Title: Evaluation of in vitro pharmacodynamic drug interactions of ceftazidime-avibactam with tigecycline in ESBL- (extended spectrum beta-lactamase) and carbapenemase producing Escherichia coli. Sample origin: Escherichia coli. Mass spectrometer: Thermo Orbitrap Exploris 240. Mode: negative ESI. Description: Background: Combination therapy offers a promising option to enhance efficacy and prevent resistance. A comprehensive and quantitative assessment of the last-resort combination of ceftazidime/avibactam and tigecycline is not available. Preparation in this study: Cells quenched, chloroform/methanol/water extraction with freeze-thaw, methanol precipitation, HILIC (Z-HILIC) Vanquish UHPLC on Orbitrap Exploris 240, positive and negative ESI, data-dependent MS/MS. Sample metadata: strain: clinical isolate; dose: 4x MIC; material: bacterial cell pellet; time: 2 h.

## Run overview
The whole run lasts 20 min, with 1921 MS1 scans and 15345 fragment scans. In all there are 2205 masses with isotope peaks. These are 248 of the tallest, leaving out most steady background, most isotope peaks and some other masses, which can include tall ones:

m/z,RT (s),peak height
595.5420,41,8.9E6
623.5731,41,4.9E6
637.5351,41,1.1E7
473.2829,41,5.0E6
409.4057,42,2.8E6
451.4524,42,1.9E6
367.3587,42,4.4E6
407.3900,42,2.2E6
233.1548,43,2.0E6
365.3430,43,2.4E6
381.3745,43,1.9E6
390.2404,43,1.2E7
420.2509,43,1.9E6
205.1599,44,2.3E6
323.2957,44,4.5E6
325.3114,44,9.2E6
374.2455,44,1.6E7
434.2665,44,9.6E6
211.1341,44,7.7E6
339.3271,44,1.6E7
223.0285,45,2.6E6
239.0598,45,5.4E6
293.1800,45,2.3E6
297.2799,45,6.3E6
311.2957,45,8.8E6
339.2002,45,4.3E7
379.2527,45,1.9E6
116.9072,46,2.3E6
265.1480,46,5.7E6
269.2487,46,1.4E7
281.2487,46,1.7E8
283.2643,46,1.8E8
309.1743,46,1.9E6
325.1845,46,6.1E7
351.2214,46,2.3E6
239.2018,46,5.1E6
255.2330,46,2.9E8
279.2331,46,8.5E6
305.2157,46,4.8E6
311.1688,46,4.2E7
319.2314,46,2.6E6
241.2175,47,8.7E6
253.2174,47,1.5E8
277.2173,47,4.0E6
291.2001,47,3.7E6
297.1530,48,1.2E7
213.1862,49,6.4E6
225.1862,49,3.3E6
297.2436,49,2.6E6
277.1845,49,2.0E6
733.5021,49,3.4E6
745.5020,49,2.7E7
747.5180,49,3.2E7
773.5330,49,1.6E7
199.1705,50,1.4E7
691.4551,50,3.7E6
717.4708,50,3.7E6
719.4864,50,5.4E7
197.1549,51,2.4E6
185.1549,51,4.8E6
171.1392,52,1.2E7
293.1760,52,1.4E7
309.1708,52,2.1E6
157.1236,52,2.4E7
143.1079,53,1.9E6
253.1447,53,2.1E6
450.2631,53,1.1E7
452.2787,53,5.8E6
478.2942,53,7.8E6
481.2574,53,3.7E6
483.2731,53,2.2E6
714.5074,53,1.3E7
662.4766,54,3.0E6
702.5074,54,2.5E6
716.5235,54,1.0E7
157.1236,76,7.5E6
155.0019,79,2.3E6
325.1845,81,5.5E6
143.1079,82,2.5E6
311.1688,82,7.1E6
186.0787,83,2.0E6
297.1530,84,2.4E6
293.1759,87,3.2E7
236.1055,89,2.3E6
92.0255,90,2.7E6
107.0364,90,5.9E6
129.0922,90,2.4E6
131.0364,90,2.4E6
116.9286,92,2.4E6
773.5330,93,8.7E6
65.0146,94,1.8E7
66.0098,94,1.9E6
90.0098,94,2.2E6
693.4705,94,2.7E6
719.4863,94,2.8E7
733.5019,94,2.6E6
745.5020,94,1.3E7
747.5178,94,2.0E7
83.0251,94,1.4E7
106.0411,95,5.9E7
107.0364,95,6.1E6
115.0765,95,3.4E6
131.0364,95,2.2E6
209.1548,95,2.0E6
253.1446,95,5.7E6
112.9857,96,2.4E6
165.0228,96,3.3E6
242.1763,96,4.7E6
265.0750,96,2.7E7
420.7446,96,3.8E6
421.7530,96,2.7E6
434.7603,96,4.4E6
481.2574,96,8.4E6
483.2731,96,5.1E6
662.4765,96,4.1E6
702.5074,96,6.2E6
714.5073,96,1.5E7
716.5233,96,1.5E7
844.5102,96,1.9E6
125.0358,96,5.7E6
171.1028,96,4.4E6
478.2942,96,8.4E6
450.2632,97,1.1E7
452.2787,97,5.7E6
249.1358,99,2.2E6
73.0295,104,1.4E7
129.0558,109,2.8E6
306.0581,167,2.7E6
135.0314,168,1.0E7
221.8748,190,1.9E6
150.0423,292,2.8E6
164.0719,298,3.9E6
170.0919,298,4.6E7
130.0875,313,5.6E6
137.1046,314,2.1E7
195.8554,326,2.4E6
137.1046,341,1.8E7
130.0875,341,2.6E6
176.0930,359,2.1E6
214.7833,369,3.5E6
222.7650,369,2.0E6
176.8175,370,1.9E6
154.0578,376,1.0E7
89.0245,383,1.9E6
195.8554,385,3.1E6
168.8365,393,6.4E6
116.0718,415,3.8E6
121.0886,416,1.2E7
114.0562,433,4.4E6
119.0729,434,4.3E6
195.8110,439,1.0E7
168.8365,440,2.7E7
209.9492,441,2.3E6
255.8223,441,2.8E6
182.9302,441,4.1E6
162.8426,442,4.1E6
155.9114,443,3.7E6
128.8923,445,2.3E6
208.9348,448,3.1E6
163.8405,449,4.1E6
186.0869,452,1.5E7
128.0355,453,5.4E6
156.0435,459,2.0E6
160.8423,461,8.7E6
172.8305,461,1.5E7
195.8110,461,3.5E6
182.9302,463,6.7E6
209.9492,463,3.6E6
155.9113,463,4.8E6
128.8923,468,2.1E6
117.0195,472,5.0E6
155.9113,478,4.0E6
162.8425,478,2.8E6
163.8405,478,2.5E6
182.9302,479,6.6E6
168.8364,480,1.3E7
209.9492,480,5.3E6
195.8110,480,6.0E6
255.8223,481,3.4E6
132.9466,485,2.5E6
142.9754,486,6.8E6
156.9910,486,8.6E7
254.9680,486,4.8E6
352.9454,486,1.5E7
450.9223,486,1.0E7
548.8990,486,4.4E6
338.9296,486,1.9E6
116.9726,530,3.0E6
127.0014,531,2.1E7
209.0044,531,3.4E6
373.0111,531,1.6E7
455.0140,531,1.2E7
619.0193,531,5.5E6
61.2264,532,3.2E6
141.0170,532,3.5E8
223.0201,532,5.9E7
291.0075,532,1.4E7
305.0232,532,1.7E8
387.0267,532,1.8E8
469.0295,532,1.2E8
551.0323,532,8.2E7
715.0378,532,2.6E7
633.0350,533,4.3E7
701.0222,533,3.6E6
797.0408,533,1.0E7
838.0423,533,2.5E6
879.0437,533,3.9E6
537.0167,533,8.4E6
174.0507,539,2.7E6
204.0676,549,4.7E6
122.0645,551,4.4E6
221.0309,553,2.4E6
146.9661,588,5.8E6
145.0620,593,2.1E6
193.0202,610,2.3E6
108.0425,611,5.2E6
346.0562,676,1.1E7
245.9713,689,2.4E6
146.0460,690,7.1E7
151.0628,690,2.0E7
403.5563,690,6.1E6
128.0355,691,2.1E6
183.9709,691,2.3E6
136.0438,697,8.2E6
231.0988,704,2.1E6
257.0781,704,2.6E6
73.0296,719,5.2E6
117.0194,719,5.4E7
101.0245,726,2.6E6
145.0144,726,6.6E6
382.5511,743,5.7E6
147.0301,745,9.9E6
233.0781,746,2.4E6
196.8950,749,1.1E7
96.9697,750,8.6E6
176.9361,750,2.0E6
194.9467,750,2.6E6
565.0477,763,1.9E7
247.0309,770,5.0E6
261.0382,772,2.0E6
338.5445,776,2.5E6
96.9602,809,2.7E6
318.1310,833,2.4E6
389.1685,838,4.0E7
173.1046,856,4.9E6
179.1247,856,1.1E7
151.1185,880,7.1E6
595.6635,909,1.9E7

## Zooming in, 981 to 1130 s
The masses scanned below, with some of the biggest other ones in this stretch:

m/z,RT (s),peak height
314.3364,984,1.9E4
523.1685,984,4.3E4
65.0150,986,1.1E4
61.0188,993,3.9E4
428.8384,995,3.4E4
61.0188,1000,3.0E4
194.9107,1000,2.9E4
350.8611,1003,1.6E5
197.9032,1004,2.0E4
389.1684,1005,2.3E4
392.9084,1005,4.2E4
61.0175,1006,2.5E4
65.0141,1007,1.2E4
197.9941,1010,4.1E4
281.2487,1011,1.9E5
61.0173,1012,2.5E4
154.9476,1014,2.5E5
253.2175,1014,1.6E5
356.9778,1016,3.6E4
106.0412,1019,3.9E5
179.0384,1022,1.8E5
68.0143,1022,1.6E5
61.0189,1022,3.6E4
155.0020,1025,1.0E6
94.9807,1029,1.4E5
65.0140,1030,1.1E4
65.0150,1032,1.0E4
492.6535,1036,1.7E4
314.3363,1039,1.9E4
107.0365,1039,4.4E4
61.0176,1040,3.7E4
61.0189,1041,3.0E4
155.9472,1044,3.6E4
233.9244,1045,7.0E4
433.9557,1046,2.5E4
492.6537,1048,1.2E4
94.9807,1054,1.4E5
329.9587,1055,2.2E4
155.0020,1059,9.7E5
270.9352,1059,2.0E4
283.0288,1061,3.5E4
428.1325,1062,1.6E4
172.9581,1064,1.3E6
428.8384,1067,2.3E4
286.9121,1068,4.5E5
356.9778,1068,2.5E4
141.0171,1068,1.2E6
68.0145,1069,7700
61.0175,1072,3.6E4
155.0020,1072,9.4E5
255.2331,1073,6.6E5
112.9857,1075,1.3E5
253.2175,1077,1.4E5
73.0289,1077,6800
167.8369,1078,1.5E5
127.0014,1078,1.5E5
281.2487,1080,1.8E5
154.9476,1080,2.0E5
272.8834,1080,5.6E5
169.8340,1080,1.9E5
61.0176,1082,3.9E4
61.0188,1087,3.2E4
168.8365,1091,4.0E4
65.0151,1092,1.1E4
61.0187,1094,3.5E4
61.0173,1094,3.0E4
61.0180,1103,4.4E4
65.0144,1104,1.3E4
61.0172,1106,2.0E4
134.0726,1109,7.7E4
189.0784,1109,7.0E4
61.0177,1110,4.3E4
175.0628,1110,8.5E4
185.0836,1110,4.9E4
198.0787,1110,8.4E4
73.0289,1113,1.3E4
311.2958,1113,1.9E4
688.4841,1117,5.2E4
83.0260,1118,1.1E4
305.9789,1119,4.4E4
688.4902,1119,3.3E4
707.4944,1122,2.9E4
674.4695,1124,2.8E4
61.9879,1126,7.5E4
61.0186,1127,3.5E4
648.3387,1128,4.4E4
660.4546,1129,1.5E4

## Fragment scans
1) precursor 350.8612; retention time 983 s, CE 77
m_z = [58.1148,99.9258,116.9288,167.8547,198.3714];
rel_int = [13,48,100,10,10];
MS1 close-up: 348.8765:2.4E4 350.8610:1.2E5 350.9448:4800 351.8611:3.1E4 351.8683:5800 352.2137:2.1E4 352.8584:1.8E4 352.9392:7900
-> Likely inorganic or metal-containing ion. This scan alone may not settle the call. Estimated probability 0.76.

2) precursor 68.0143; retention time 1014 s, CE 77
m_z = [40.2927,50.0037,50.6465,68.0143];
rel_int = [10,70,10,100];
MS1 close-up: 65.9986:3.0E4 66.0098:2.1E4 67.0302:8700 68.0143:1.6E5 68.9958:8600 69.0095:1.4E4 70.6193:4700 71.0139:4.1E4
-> Likely formula C3H3NO ([M-H]-, ion C3H2NO-). This scan alone may not settle the call. Estimated probability 0.84.
Fragment ions: 50.0037: C3N-; 68.0143: precursor

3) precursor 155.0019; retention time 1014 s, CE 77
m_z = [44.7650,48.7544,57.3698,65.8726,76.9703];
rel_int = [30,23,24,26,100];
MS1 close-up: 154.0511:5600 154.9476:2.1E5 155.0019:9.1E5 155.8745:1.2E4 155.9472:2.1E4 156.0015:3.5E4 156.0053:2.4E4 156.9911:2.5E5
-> Tentative composition C3H7O5S-. This scan alone may not settle the call.

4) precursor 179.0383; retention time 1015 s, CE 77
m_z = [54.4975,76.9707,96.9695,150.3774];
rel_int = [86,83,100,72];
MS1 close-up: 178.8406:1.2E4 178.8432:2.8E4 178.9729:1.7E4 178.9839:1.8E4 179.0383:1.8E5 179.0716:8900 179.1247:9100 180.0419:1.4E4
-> Tentative composition C6H11O4S-. This scan alone may not settle the call. Some main peaks are unassigned, so the spectrum may be mixed.

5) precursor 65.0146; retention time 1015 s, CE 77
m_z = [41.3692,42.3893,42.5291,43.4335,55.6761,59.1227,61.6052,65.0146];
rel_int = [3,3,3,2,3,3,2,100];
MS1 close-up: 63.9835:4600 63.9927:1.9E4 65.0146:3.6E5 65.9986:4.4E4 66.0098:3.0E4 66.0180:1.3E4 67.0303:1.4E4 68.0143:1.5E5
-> Ion formula C3HN2-; adduct and structure open. This scan alone may not settle the call.

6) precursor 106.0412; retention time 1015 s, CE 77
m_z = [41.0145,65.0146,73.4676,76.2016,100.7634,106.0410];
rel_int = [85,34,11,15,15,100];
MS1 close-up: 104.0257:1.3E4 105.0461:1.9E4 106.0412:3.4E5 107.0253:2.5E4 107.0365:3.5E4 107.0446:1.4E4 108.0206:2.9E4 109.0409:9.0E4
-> Likely formula C5H5N3 ([M-H]-, ion C5H4N3-). Estimated probability 0.89.
Fragment ions: 65.0146: C3HN2-; 106.0410: precursor
Chance of each structure for C5H5N3 [M-H]-: 5-ethynyl-1H-imidazol-2-amine, C#Cc1cnc(N)[nH]1 (0.10); CC(CC#N)=NC#N (in silico) (0.04); none of these (0.86)

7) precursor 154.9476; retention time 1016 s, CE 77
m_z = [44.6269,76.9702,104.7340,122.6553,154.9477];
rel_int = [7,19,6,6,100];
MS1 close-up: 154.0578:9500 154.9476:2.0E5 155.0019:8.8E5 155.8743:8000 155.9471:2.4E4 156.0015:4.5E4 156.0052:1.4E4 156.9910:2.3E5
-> Ion formula C2H3O4S2-; adduct and structure open. This scan alone may not settle the call. Estimated probability 0.96. The spectrum may be mixed.
Fragment ions: 76.9702: CHO2S-; 154.9477: precursor

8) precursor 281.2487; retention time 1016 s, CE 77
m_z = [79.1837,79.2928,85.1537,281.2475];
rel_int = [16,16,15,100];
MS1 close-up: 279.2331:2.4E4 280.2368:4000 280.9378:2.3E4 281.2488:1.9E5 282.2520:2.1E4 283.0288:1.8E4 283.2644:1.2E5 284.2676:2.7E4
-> Ion formula C18H33O2-; adduct and structure open. This scan alone may not settle the call.

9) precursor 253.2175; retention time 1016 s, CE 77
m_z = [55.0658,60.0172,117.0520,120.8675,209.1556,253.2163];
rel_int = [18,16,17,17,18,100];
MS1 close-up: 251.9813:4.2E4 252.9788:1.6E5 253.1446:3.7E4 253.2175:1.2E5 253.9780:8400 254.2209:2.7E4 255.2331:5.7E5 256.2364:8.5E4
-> Likely formula C16H30O2 ([M-H]-, ion C16H29O2-). The spectrum may be mixed.

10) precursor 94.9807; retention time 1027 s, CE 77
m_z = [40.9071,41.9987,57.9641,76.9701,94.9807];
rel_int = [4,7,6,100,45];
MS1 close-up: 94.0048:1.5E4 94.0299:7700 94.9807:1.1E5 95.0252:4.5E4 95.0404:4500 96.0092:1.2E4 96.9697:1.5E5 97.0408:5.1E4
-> Ion formula CH3O3S-; adduct and structure open. Estimated probability 0.92.
Fragment ions: 76.9701: CHO2S-; 94.9807: precursor
Chance of each structure for CH4O3S [M-H]-: Methanesulfonic acid, CS(=O)(=O)O (0.28); C=S(=O)(O)O (0.04); none of these (0.68)

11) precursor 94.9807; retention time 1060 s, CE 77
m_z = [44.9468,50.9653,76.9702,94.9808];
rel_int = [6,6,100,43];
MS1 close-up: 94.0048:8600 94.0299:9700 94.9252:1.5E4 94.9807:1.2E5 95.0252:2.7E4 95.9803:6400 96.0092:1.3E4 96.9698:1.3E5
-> Ion formula CH3O3S-; adduct and structure open. Estimated probability 0.92.
Fragment ions: 76.9702: CHO2S-; 94.9808: precursor
Chance of each structure for CH4O3S [M-H]-: Methanesulfonic acid, CS(=O)(=O)O (0.28); C=S(=O)(O)O (0.04); none of these (0.68)

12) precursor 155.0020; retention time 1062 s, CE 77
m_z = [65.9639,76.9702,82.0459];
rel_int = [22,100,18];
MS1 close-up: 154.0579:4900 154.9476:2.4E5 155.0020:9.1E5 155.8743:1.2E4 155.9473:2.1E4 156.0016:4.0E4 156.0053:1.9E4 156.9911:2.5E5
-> Ion formula C3H7O5S-; adduct and structure open. Estimated probability 0.92.
Fragment ions: 76.9702: CHO2S-
Chance of each structure for C3H8O5S [M-H]-: methyl 2,2-dihydroxyethanesulfonate, COS(=O)(=O)CC(O)O (0.14); 2-hydroxypropan-2-yl hydrogen sulfate, CC(C)(O)OS(=O)(=O)O (0.03); 2,3-dihydroxypropyl hydrogen sulfite, O=S(O)OCC(O)CO (0.03); none of these (0.80)

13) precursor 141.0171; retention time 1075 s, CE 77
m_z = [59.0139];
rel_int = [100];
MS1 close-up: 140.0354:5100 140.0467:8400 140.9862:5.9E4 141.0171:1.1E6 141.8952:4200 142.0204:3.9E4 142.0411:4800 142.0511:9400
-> Tentative composition C4H6NaO4-. This ion alone may not settle the call. Estimated probability 0.88.
Fragment ions: 59.0139: C2H3O2-

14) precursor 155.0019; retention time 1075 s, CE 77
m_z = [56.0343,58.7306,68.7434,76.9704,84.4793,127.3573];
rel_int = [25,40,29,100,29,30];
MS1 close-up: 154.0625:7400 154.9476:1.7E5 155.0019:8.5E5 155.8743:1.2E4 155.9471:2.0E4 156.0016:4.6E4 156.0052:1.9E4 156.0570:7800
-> Ion formula C3H7O5S-; adduct and structure open. This scan alone may not settle the call.

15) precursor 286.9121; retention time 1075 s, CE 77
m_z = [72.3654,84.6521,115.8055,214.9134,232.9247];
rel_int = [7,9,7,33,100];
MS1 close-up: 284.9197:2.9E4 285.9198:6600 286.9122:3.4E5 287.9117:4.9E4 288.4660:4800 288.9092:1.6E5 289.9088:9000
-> Likely inorganic or metal-containing ion. This scan alone may not settle the call. Estimated probability 0.78.

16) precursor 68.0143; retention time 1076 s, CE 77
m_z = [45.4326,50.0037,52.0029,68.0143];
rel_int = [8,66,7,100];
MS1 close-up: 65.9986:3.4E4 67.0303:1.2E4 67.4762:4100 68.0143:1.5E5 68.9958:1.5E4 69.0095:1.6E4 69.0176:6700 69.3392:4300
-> Likely formula C3H3NO ([M-H]-, ion C3H2NO-). Estimated probability 0.90.
Fragment ions: 50.0037: C3N-; 68.0143: precursor

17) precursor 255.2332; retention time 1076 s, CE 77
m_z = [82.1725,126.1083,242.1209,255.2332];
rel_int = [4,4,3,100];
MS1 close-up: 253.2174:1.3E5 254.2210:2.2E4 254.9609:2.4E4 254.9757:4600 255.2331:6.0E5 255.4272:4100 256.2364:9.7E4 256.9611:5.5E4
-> Tentative composition C16H31O2-. This scan alone may not settle the call.

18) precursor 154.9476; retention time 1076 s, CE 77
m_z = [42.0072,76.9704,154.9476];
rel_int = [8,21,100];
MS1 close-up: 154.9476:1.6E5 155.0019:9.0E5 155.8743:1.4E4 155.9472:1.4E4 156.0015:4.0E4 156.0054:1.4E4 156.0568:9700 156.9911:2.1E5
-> Tentative composition C2H3O4S2-. This scan alone may not settle the call. Estimated probability 0.86. The spectrum may be mixed.
Fragment ions: 76.9704: CHO2S-; 154.9476: precursor

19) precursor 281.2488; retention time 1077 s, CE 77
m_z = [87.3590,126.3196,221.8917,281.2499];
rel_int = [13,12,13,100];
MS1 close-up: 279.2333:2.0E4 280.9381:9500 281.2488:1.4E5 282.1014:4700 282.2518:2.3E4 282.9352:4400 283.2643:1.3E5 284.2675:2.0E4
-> Ion formula C18H33O2-; adduct and structure open. This scan alone may not settle the call.

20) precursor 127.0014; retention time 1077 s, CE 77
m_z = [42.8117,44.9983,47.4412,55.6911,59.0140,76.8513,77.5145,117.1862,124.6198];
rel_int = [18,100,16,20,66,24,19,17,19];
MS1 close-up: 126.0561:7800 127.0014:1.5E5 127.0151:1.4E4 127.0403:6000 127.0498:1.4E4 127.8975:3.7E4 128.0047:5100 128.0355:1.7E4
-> Probably not a sample metabolite as such: salt cluster ion, C3H4O4Na-. Estimated probability 0.97.

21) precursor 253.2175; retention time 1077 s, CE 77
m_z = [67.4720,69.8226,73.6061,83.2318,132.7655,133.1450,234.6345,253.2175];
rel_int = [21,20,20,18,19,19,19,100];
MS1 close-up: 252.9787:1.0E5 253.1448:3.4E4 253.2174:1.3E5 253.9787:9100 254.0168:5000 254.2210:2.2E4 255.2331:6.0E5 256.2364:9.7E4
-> Ion formula C16H29O2-; adduct and structure open. This scan alone may not settle the call. Some main peaks are unassigned, so the spectrum may be mixed. The spectrum may be mixed.

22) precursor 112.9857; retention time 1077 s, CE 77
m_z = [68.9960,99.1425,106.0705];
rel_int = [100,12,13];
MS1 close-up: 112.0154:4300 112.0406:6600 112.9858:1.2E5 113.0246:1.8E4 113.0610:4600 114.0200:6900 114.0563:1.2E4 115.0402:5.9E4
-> Likely Trifluoroacetic acid, O=C(O)C(F)(F)F (C2HF3O2, [M-H]-). Estimated probability 0.78. Likely class: Carboxylic acids and derivatives. This scan alone may not settle the call.
Fragment ions: 68.9960: CF3-
Chance of each structure for C2HF3O2 [M-H]-: Trifluoroacetic acid, O=C(O)C(F)(F)F (0.78); none of these (0.22)

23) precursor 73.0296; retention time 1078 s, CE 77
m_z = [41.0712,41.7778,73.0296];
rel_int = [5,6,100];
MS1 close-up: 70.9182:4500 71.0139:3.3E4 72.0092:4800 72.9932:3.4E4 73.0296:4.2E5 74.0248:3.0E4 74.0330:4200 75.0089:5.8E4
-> Tentative composition C3H5O2-. This scan alone may not settle the call.

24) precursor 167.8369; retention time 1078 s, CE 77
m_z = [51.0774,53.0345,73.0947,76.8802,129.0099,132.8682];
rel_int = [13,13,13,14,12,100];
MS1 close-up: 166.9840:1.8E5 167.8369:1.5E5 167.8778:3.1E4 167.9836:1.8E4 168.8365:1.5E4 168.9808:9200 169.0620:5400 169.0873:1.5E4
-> Likely inorganic or metal-containing ion. This scan alone may not settle the call. Estimated probability 0.78.

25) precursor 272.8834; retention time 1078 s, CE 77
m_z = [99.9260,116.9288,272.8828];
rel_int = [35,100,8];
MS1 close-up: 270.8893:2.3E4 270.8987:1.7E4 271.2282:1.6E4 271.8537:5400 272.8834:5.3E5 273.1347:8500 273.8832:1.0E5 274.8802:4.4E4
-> Likely inorganic or metal-containing ion. This scan alone may not settle the call. Estimated probability 0.78.

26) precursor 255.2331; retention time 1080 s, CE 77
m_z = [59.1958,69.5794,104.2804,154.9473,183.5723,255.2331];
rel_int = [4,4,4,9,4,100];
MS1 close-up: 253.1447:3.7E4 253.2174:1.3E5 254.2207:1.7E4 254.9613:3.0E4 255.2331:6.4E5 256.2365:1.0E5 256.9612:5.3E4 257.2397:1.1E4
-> Ion formula C16H31O2-; adduct and structure open. This scan alone may not settle the call.

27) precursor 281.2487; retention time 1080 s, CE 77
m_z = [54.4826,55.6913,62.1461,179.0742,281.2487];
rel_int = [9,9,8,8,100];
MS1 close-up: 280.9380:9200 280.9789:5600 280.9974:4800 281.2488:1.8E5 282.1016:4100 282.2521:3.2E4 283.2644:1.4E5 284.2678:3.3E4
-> Ion formula C18H33O2-; adduct and structure open. This scan alone may not settle the call.

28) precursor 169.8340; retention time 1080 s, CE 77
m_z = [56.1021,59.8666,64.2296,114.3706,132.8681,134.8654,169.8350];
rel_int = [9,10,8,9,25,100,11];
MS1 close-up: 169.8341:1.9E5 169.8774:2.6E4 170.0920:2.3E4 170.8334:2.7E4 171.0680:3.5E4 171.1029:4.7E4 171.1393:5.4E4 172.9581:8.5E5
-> Likely inorganic or metal-containing ion. This scan alone may not settle the call. Estimated probability 0.78.

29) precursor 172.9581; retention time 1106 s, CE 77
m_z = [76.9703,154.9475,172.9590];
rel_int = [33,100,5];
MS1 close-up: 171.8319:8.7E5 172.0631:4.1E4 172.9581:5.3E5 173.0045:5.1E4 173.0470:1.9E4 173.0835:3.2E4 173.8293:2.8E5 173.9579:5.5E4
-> Tentative composition C2H5O5S2-. This scan alone may not settle the call. Estimated probability 0.81.
Fragment ions: 76.9703: CHO2S-; 154.9475: C2H3O4S2-; 172.9590: precursor

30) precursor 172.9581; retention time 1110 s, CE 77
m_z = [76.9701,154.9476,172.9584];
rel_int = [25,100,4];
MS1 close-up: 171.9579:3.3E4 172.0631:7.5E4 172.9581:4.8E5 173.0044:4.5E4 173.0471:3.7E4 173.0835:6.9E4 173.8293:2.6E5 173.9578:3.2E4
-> Tentative composition C2H5O5S2-. This scan alone may not settle the call. Estimated probability 0.81.
Fragment ions: 76.9701: CHO2S-; 154.9476: C2H3O4S2-; 172.9584: precursor

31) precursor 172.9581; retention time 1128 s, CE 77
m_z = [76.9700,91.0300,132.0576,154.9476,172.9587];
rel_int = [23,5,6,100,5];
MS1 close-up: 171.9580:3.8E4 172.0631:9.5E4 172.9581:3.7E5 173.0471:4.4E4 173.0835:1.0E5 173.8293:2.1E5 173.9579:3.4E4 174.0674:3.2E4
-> Tentative composition C2H5O5S2-. This scan alone may not settle the call. Estimated probability 0.87.
Fragment ions: 76.9700: CHO2S-; 154.9476: C2H3O4S2-; 172.9587: precursor

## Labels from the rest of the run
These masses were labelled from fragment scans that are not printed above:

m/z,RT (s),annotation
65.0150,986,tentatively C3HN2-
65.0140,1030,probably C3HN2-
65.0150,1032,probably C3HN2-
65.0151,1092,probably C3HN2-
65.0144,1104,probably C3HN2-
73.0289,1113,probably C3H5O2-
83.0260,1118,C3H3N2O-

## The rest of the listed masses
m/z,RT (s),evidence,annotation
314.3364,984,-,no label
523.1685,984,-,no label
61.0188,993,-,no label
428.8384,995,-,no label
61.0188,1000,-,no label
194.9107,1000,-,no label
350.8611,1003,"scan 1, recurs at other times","probably an inorganic or metal-containing ion (perhaps background, or a peak's tail)"
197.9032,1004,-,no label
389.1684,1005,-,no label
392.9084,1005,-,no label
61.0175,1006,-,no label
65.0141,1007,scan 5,probably C3HN2-
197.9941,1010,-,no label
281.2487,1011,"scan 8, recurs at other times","probably C18H33O2- (perhaps background, or a peak's tail)"
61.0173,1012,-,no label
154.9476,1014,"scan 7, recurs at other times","probably C2H3O4S2- (the spectrum may be mixed) (perhaps background, or a peak's tail)"
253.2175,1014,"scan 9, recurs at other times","probably C16H30O2 [M-H]- (the spectrum may be mixed) (perhaps background, or a peak's tail)"
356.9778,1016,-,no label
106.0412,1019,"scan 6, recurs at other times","probably C5H5N3 [M-H]- (perhaps background, or a peak's tail)"
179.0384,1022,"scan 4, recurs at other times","tentatively C6H11O4S- (the spectrum may be mixed) (perhaps background, or a peak's tail)"
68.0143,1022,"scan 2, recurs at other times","probably C3H3NO [M-H]- (perhaps background, or a peak's tail)"
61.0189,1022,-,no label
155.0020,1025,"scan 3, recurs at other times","tentatively C3H7O5S- (perhaps background, or a peak's tail)"
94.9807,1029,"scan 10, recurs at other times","CH3O3S- (perhaps background, or a peak's tail)"
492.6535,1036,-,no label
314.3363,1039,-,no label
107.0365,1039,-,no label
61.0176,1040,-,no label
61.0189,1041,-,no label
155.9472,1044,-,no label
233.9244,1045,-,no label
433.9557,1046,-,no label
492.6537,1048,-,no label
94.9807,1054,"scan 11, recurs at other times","CH3O3S- (perhaps background, or a peak's tail)"
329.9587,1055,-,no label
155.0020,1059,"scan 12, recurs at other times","C3H7O5S- (perhaps background, or a peak's tail)"
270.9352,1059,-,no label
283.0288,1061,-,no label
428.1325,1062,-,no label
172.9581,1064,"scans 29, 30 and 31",tentatively C2H5O5S2-
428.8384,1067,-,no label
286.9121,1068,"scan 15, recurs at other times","probably an inorganic or metal-containing ion (perhaps background, or a peak's tail)"
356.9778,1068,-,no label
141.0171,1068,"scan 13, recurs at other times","tentatively C4H6NaO4- (perhaps background, or a peak's tail)"
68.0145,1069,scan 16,probably C3H3NO [M-H]-
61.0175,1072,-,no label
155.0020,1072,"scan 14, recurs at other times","probably C3H7O5S- (perhaps background, or a peak's tail)"
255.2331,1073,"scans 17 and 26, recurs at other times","tentatively C16H31O2- (perhaps background, or a peak's tail)"
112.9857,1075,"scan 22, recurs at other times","likely Trifluoroacetic acid, C2HF3O2 [M-H]-, usually a lab contaminant (perhaps background, or a peak's tail)"
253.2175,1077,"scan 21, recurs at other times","probably C16H29O2- (the spectrum may be mixed) (perhaps background, or a peak's tail)"
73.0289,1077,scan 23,tentatively C3H5O2-
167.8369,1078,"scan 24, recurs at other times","probably an inorganic or metal-containing ion (perhaps background, or a peak's tail)"
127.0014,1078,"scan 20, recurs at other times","probably a salt cluster ion (perhaps background, or a peak's tail)"
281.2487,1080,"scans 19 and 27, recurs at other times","probably C18H33O2- (perhaps background, or a peak's tail)"
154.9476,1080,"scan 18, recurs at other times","tentatively C2H3O4S2- (the spectrum may be mixed) (perhaps background, or a peak's tail)"
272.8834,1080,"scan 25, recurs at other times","probably an inorganic or metal-containing ion (perhaps background, or a peak's tail)"
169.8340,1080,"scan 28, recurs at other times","probably an inorganic or metal-containing ion (perhaps background, or a peak's tail)"
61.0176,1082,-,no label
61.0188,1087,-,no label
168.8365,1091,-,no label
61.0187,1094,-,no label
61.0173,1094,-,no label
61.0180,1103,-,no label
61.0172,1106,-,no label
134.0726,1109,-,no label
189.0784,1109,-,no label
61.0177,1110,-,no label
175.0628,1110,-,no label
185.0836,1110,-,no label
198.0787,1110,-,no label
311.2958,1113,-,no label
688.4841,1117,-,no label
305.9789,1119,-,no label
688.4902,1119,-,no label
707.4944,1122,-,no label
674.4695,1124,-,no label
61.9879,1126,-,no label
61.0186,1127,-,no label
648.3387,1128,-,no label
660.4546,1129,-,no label